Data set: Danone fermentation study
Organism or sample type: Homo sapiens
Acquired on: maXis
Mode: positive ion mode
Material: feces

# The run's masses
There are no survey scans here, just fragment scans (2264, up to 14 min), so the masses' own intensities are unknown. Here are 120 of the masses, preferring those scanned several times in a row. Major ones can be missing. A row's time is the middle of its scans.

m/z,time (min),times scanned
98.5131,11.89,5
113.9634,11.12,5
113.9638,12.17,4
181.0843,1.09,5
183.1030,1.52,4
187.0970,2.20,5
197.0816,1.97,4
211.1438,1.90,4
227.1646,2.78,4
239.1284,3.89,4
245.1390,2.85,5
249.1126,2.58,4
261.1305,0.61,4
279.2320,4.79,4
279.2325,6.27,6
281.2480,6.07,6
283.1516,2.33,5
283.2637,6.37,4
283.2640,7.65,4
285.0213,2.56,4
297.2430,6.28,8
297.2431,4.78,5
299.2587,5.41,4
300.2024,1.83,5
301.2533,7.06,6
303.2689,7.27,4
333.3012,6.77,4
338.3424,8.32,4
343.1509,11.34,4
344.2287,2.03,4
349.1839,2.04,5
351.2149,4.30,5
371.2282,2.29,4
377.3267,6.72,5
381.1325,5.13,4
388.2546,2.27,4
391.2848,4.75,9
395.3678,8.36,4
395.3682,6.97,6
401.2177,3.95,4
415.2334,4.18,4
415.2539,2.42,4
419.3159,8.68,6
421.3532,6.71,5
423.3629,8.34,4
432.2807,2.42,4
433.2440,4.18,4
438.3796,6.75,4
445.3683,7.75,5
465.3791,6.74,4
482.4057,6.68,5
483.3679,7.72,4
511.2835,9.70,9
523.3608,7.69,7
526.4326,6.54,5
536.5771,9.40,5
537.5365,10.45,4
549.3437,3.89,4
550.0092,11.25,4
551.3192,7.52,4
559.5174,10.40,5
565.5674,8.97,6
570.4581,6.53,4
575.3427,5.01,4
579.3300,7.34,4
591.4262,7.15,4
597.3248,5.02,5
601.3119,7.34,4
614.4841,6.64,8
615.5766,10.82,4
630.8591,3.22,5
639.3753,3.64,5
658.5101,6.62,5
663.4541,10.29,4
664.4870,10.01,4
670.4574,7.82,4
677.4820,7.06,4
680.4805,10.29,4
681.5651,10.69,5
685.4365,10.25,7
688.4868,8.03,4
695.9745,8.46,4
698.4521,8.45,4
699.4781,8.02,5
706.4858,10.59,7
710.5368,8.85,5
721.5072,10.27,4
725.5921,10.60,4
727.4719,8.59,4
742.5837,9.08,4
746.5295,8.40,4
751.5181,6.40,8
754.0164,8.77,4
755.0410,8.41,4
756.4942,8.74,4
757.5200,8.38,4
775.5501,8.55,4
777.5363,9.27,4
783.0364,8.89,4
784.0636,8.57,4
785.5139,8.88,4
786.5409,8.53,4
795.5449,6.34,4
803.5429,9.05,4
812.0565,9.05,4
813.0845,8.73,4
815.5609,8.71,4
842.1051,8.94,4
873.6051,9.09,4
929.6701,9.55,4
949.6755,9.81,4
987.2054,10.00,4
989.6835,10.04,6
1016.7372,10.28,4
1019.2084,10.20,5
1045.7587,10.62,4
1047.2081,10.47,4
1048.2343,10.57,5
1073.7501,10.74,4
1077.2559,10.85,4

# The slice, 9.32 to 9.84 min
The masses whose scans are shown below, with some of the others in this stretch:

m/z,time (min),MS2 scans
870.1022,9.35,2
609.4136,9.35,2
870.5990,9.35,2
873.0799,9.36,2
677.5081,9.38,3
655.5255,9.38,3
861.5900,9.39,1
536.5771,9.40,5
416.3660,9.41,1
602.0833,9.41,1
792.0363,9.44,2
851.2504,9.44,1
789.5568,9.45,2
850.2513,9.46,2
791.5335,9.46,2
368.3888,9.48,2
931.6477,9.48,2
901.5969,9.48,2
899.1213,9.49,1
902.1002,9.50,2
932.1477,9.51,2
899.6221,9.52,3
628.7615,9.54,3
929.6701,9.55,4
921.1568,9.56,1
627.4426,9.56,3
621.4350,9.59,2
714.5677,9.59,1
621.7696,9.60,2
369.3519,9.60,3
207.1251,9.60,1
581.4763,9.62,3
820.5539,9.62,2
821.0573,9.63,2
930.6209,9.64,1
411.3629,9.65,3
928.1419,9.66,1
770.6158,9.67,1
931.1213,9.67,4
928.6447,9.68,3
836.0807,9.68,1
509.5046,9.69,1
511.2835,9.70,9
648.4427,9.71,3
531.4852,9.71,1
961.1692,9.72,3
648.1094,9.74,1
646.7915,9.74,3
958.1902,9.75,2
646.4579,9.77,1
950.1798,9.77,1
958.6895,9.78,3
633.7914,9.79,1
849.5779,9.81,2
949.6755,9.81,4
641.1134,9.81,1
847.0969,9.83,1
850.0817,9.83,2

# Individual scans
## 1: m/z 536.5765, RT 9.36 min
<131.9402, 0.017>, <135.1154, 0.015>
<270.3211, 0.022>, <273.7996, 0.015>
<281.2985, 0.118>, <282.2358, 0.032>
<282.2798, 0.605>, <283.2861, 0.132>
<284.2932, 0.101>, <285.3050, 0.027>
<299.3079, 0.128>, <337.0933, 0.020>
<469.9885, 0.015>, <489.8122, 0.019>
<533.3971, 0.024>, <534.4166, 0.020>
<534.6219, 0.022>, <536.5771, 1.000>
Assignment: Ion formula probably C36H74NO+. A better scan would help confirm this.
Fragment ions: 282.2798: C18H36NO+; 284.2932: C18H38NO+; 536.5771: precursor
Candidates for C36H73NO [M+H]+, with the chance of each: N-octadecyloctadecanamide, CCCCCCCCCCCCCCCCCCNC(=O)CCCCCCCCCCCCCCCCC 0.15; N-octadecyloctadecan-1-imine oxide, CCCCCCCCCCCCCCCCCC=[N+]([O-])CCCCCCCCCCCCCCCCCC 0.04; something else 0.81

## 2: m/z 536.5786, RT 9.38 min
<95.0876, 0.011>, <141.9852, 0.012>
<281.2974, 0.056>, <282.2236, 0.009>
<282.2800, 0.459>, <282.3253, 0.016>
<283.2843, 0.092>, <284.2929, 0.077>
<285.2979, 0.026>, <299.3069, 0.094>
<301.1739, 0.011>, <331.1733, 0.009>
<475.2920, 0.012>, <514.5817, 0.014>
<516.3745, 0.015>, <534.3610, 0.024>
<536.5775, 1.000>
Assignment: Ion formula probably C36H74NO+. A better scan would help confirm this.
Fragment ions: 282.2800: C18H36NO+; 284.2929: C18H38NO+; 536.5775: precursor
Candidates for C36H73NO [M+H]+, with the chance of each: N-octadecyloctadecanamide, CCCCCCCCCCCCCCCCCCNC(=O)CCCCCCCCCCCCCCCCC 0.15; N-octadecyloctadecan-1-imine oxide, CCCCCCCCCCCCCCCCCC=[N+]([O-])CCCCCCCCCCCCCCCCCC 0.04; something else 0.81

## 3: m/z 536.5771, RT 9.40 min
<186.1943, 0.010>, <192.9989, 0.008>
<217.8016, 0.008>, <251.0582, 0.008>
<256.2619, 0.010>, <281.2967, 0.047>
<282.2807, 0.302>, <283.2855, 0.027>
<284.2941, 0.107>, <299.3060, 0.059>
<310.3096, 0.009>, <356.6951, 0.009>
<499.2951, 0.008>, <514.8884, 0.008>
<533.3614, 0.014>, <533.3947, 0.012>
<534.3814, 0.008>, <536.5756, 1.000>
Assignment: Ion formula probably C36H74NO+. A better scan would help confirm this.

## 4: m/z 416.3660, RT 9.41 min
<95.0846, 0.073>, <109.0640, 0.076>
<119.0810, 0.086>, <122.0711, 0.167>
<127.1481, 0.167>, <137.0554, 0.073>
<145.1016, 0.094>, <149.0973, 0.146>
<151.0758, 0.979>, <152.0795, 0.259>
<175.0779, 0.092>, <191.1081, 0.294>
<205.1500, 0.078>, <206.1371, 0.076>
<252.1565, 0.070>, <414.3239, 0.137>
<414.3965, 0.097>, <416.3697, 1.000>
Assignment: Small ions: 145.1016 C11H13+, 127.1481 C9H19+, 119.0810 C4H11N2O2+, 95.0846 C7H11+.

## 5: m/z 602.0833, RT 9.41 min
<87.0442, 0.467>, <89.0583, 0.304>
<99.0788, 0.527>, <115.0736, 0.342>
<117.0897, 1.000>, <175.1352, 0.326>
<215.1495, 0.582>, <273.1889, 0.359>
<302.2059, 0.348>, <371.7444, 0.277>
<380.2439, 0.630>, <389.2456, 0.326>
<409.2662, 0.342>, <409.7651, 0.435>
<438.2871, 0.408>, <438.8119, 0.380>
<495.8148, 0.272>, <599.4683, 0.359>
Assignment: Small ions: 87.0442 C4H7O2+.

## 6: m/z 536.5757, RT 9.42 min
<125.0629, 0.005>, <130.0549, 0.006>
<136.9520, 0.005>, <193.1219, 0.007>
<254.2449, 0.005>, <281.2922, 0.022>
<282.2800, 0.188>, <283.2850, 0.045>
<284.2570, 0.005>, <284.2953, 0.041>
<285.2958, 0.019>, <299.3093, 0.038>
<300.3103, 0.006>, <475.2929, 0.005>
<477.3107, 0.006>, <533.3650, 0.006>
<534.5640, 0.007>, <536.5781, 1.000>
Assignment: Ion formula probably C36H74NO+. A better scan would help confirm this.
Fragment ions: 282.2800: C18H36NO+; 284.2953: C18H38NO+; 536.5781: precursor
Candidates for C36H73NO [M+H]+, with the chance of each: N-octadecyloctadecanamide, CCCCCCCCCCCCCCCCCCNC(=O)CCCCCCCCCCCCCCCCC 0.15; N-octadecyloctadecan-1-imine oxide, CCCCCCCCCCCCCCCCCC=[N+]([O-])CCCCCCCCCCCCCCCCCC 0.04; something else 0.81

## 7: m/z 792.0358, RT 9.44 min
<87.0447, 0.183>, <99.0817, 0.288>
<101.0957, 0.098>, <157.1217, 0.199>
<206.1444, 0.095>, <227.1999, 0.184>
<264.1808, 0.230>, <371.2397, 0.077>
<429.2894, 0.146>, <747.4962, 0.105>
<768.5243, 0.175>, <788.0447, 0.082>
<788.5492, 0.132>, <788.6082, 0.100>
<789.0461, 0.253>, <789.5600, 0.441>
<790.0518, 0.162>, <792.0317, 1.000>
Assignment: Small ions: 87.0447 C4H7O2+.

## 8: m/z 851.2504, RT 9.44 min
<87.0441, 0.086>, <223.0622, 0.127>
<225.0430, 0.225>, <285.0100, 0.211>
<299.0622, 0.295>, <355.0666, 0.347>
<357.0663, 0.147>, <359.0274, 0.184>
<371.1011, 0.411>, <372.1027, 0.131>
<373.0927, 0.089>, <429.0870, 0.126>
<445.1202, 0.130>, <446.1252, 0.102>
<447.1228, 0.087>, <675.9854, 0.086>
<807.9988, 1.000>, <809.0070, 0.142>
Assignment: Reads as siloxane background ion.

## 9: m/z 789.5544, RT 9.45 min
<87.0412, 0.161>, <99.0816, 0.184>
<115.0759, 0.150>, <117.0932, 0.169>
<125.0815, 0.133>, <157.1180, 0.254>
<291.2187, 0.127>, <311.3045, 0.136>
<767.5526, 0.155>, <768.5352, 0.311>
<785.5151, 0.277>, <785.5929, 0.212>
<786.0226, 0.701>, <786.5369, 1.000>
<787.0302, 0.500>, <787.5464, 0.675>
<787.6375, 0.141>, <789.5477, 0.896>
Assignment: Small ions: 125.0815 C5H9N4+, 115.0759 C6H11O2+.

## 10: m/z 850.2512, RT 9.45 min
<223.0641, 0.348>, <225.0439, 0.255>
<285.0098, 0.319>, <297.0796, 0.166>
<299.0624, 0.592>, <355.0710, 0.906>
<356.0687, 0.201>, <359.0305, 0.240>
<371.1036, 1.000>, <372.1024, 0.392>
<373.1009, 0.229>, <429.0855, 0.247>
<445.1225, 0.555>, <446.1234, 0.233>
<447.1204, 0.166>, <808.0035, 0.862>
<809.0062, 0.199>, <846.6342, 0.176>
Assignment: Reads as siloxane background ion.

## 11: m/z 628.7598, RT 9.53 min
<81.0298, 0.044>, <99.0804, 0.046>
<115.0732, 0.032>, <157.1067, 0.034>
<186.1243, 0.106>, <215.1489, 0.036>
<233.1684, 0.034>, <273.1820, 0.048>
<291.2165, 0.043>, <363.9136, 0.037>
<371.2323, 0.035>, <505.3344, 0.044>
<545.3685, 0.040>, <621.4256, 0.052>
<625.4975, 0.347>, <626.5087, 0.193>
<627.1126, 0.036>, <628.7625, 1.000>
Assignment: Reads as inorganic or metal-containing ion. A better scan would help confirm this.

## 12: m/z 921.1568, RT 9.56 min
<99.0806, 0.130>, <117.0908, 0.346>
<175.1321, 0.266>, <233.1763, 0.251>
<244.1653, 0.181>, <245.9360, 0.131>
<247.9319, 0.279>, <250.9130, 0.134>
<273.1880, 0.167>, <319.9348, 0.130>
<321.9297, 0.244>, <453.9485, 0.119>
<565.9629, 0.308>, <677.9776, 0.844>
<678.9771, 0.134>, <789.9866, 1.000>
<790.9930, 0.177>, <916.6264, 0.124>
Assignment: Small ions: 99.0806 C6H11O+.

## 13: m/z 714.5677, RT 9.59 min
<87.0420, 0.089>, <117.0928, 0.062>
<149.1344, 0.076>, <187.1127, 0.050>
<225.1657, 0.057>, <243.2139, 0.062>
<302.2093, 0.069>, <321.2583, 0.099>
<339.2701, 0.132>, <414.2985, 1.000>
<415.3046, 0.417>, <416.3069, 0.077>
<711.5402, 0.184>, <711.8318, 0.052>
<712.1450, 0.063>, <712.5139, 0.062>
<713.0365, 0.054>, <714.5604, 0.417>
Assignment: C44H76NO6+; most likely C44H75NO6 as [M+H]+. No structure assigned. Likely class: Steroids and steroid derivatives.
Fragment ions: 187.1127: C13H15O+; 302.2093: C19H28NO2+; 321.2583: C24H33+; 339.2701: C24H35O+; 414.2985: C26H40NO3+; 714.5604: precursor

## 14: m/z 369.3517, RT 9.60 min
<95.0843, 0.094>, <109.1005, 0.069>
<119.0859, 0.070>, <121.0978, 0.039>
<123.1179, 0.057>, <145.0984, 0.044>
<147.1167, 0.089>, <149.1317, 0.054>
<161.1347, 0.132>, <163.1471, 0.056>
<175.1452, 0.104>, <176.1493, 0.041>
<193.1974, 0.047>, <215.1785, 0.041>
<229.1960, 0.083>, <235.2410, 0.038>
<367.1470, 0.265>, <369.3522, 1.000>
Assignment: Ion formula C27H45+; adduct and structure open.

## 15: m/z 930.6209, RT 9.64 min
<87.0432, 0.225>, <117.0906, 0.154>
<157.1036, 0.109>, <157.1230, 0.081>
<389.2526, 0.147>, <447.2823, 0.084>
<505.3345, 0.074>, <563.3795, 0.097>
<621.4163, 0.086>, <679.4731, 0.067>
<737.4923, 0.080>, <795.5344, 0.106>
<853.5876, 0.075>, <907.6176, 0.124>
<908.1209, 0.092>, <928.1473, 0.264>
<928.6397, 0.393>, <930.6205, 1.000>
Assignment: Small ions: 157.1230 C9H17O2+, 87.0432 C4H7O2+.

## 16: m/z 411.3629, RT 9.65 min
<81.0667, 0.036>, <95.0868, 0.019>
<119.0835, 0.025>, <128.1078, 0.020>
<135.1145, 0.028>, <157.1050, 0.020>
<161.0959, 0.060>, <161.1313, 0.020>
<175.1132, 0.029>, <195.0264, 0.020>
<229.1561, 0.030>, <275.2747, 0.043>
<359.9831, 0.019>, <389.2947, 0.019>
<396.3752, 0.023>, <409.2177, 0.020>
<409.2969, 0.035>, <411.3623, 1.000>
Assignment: Ion formula probably C29H47O+.

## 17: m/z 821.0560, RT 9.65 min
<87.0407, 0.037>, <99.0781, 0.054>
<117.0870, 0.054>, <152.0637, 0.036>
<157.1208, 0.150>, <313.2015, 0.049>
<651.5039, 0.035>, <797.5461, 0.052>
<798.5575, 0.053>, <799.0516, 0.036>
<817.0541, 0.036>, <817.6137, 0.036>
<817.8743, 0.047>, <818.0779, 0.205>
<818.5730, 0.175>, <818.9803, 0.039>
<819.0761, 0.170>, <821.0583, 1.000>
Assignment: No annotation.

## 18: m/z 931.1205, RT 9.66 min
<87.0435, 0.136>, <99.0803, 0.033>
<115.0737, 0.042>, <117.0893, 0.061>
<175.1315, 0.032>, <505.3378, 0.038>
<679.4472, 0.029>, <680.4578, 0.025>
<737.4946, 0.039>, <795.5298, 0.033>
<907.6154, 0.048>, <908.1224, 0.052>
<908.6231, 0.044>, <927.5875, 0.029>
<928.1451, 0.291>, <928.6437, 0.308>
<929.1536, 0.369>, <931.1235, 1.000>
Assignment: Small ions: 87.0435 C4H7O2+.

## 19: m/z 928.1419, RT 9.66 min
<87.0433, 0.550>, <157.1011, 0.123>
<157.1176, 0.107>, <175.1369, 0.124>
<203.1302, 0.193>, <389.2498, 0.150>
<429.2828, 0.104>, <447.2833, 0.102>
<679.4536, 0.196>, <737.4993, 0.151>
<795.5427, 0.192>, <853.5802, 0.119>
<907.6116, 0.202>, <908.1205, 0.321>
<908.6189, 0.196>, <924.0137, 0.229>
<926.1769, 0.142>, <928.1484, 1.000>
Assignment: Small ions: 157.1011 C12H13+, 87.0433 C4H7O2+.

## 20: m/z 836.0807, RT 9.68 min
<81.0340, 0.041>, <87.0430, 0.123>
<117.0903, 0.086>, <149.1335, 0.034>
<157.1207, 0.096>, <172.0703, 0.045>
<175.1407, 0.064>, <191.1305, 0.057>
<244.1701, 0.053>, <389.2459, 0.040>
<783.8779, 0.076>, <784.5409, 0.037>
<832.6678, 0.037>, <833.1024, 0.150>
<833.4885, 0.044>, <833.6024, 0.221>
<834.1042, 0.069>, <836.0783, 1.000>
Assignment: Small ions: 87.0430 C4H7O2+, 81.0340 C5H5O+.

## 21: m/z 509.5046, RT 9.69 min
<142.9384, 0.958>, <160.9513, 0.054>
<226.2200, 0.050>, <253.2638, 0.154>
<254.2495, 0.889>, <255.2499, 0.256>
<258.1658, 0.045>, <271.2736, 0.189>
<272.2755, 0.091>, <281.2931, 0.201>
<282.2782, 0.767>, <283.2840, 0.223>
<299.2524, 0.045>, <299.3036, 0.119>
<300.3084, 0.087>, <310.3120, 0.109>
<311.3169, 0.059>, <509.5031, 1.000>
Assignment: Ion formula C32H65N2O2+; adduct and structure open. A better scan would help confirm this.

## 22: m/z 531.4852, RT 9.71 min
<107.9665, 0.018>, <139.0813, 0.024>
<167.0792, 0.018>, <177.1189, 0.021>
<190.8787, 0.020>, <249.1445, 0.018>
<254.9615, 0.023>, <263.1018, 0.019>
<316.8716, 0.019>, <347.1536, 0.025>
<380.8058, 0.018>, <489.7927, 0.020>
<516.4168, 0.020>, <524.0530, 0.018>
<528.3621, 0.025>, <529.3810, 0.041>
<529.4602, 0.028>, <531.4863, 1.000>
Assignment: Ion formula C32H64N2NaO2+; adduct and structure open. Another ion of the same compound would help confirm this.

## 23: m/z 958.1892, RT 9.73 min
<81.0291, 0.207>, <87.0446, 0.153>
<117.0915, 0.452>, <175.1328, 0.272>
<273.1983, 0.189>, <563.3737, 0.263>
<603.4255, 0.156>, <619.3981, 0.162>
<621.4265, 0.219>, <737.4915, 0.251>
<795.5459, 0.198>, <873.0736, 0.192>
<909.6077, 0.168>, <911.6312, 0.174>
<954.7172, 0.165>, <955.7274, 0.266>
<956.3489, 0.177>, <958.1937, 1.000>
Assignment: Small ions: 117.0915 C6H13O2+, 87.0446 C4H7O2+.

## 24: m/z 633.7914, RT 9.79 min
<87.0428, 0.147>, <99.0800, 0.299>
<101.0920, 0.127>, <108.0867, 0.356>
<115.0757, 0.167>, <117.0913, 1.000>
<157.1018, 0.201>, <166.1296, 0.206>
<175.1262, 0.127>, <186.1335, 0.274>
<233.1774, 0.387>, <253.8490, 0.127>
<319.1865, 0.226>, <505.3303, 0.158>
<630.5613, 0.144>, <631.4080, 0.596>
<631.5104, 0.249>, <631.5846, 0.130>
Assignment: Small ions: 157.1018 C12H13+, 117.0913 C6H13O2+, 115.0757 C6H11O2+.

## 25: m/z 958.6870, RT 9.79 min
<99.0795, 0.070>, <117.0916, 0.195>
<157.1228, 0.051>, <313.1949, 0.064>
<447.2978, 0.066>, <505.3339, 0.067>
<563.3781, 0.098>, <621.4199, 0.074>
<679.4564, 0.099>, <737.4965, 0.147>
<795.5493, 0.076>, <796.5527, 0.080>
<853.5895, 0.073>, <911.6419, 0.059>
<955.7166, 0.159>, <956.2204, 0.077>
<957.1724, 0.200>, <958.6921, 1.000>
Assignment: Small ions: 157.1228 C9H17O2+, 117.0916 C6H13O2+.

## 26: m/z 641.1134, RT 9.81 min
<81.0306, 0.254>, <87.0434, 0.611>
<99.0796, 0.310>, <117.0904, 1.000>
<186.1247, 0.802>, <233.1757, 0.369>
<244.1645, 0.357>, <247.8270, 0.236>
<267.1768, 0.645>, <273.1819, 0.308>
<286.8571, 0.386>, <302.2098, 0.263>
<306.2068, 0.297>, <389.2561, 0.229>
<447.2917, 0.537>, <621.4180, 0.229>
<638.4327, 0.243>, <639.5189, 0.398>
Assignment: Ion formula probably C30H25O16+. A better scan would help confirm this.

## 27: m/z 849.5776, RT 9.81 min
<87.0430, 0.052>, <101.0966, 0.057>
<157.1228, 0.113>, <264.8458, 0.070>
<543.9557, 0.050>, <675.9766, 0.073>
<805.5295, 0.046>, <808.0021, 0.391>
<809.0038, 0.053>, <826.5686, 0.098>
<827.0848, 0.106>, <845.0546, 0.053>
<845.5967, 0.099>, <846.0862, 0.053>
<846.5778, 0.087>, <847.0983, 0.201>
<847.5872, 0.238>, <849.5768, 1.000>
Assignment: Small ions: 157.1228 C9H17O2+, 101.0966 C6H13O+, 87.0430 C4H7O2+.

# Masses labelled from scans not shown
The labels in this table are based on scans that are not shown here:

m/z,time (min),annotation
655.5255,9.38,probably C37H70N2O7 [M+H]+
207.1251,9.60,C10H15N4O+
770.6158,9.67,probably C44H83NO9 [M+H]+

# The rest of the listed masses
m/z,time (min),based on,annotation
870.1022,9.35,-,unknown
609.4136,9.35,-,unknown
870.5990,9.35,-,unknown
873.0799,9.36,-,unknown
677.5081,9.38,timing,probably [M+Na]+ of the molecule that gives 655.5255 (C37H70N2O7)
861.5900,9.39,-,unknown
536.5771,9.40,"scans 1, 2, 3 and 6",tentatively C36H74NO+
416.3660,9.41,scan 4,unknown
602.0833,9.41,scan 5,unknown
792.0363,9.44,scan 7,unknown
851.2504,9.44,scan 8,probably a siloxane background ion
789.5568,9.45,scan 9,unknown
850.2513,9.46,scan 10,probably a siloxane background ion
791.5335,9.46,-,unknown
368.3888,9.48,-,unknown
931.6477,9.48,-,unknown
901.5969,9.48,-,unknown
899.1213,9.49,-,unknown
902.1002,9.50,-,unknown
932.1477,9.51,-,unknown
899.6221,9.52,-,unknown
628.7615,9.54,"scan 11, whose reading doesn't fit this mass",unknown
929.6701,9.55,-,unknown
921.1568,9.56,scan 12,unknown
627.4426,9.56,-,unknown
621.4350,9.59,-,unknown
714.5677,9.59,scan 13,probably C44H75NO6 [M+H]+
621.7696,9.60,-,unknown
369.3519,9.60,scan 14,probably C27H45+
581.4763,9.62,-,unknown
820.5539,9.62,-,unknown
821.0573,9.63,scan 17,unknown
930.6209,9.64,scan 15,unknown
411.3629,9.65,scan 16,tentatively C29H47O+
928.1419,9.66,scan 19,unknown
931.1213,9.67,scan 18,unknown
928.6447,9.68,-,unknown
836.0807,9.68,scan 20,unknown
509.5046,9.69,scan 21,probably C32H65N2O2+
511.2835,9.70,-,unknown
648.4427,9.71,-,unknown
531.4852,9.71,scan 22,probably C32H64N2NaO2+
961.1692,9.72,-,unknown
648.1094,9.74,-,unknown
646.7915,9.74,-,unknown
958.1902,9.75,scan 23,unknown
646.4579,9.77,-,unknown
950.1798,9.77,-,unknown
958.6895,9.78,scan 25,unknown
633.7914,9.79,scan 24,unknown
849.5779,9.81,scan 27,unknown
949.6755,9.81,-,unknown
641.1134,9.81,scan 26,tentatively C30H25O16+
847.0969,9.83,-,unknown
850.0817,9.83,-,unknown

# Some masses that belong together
- At 9.38 min, 2 masses probably come from one molecule, C37H70N2O7: 655.5255 [M+H]+ and 677.5081 [M+Na]+.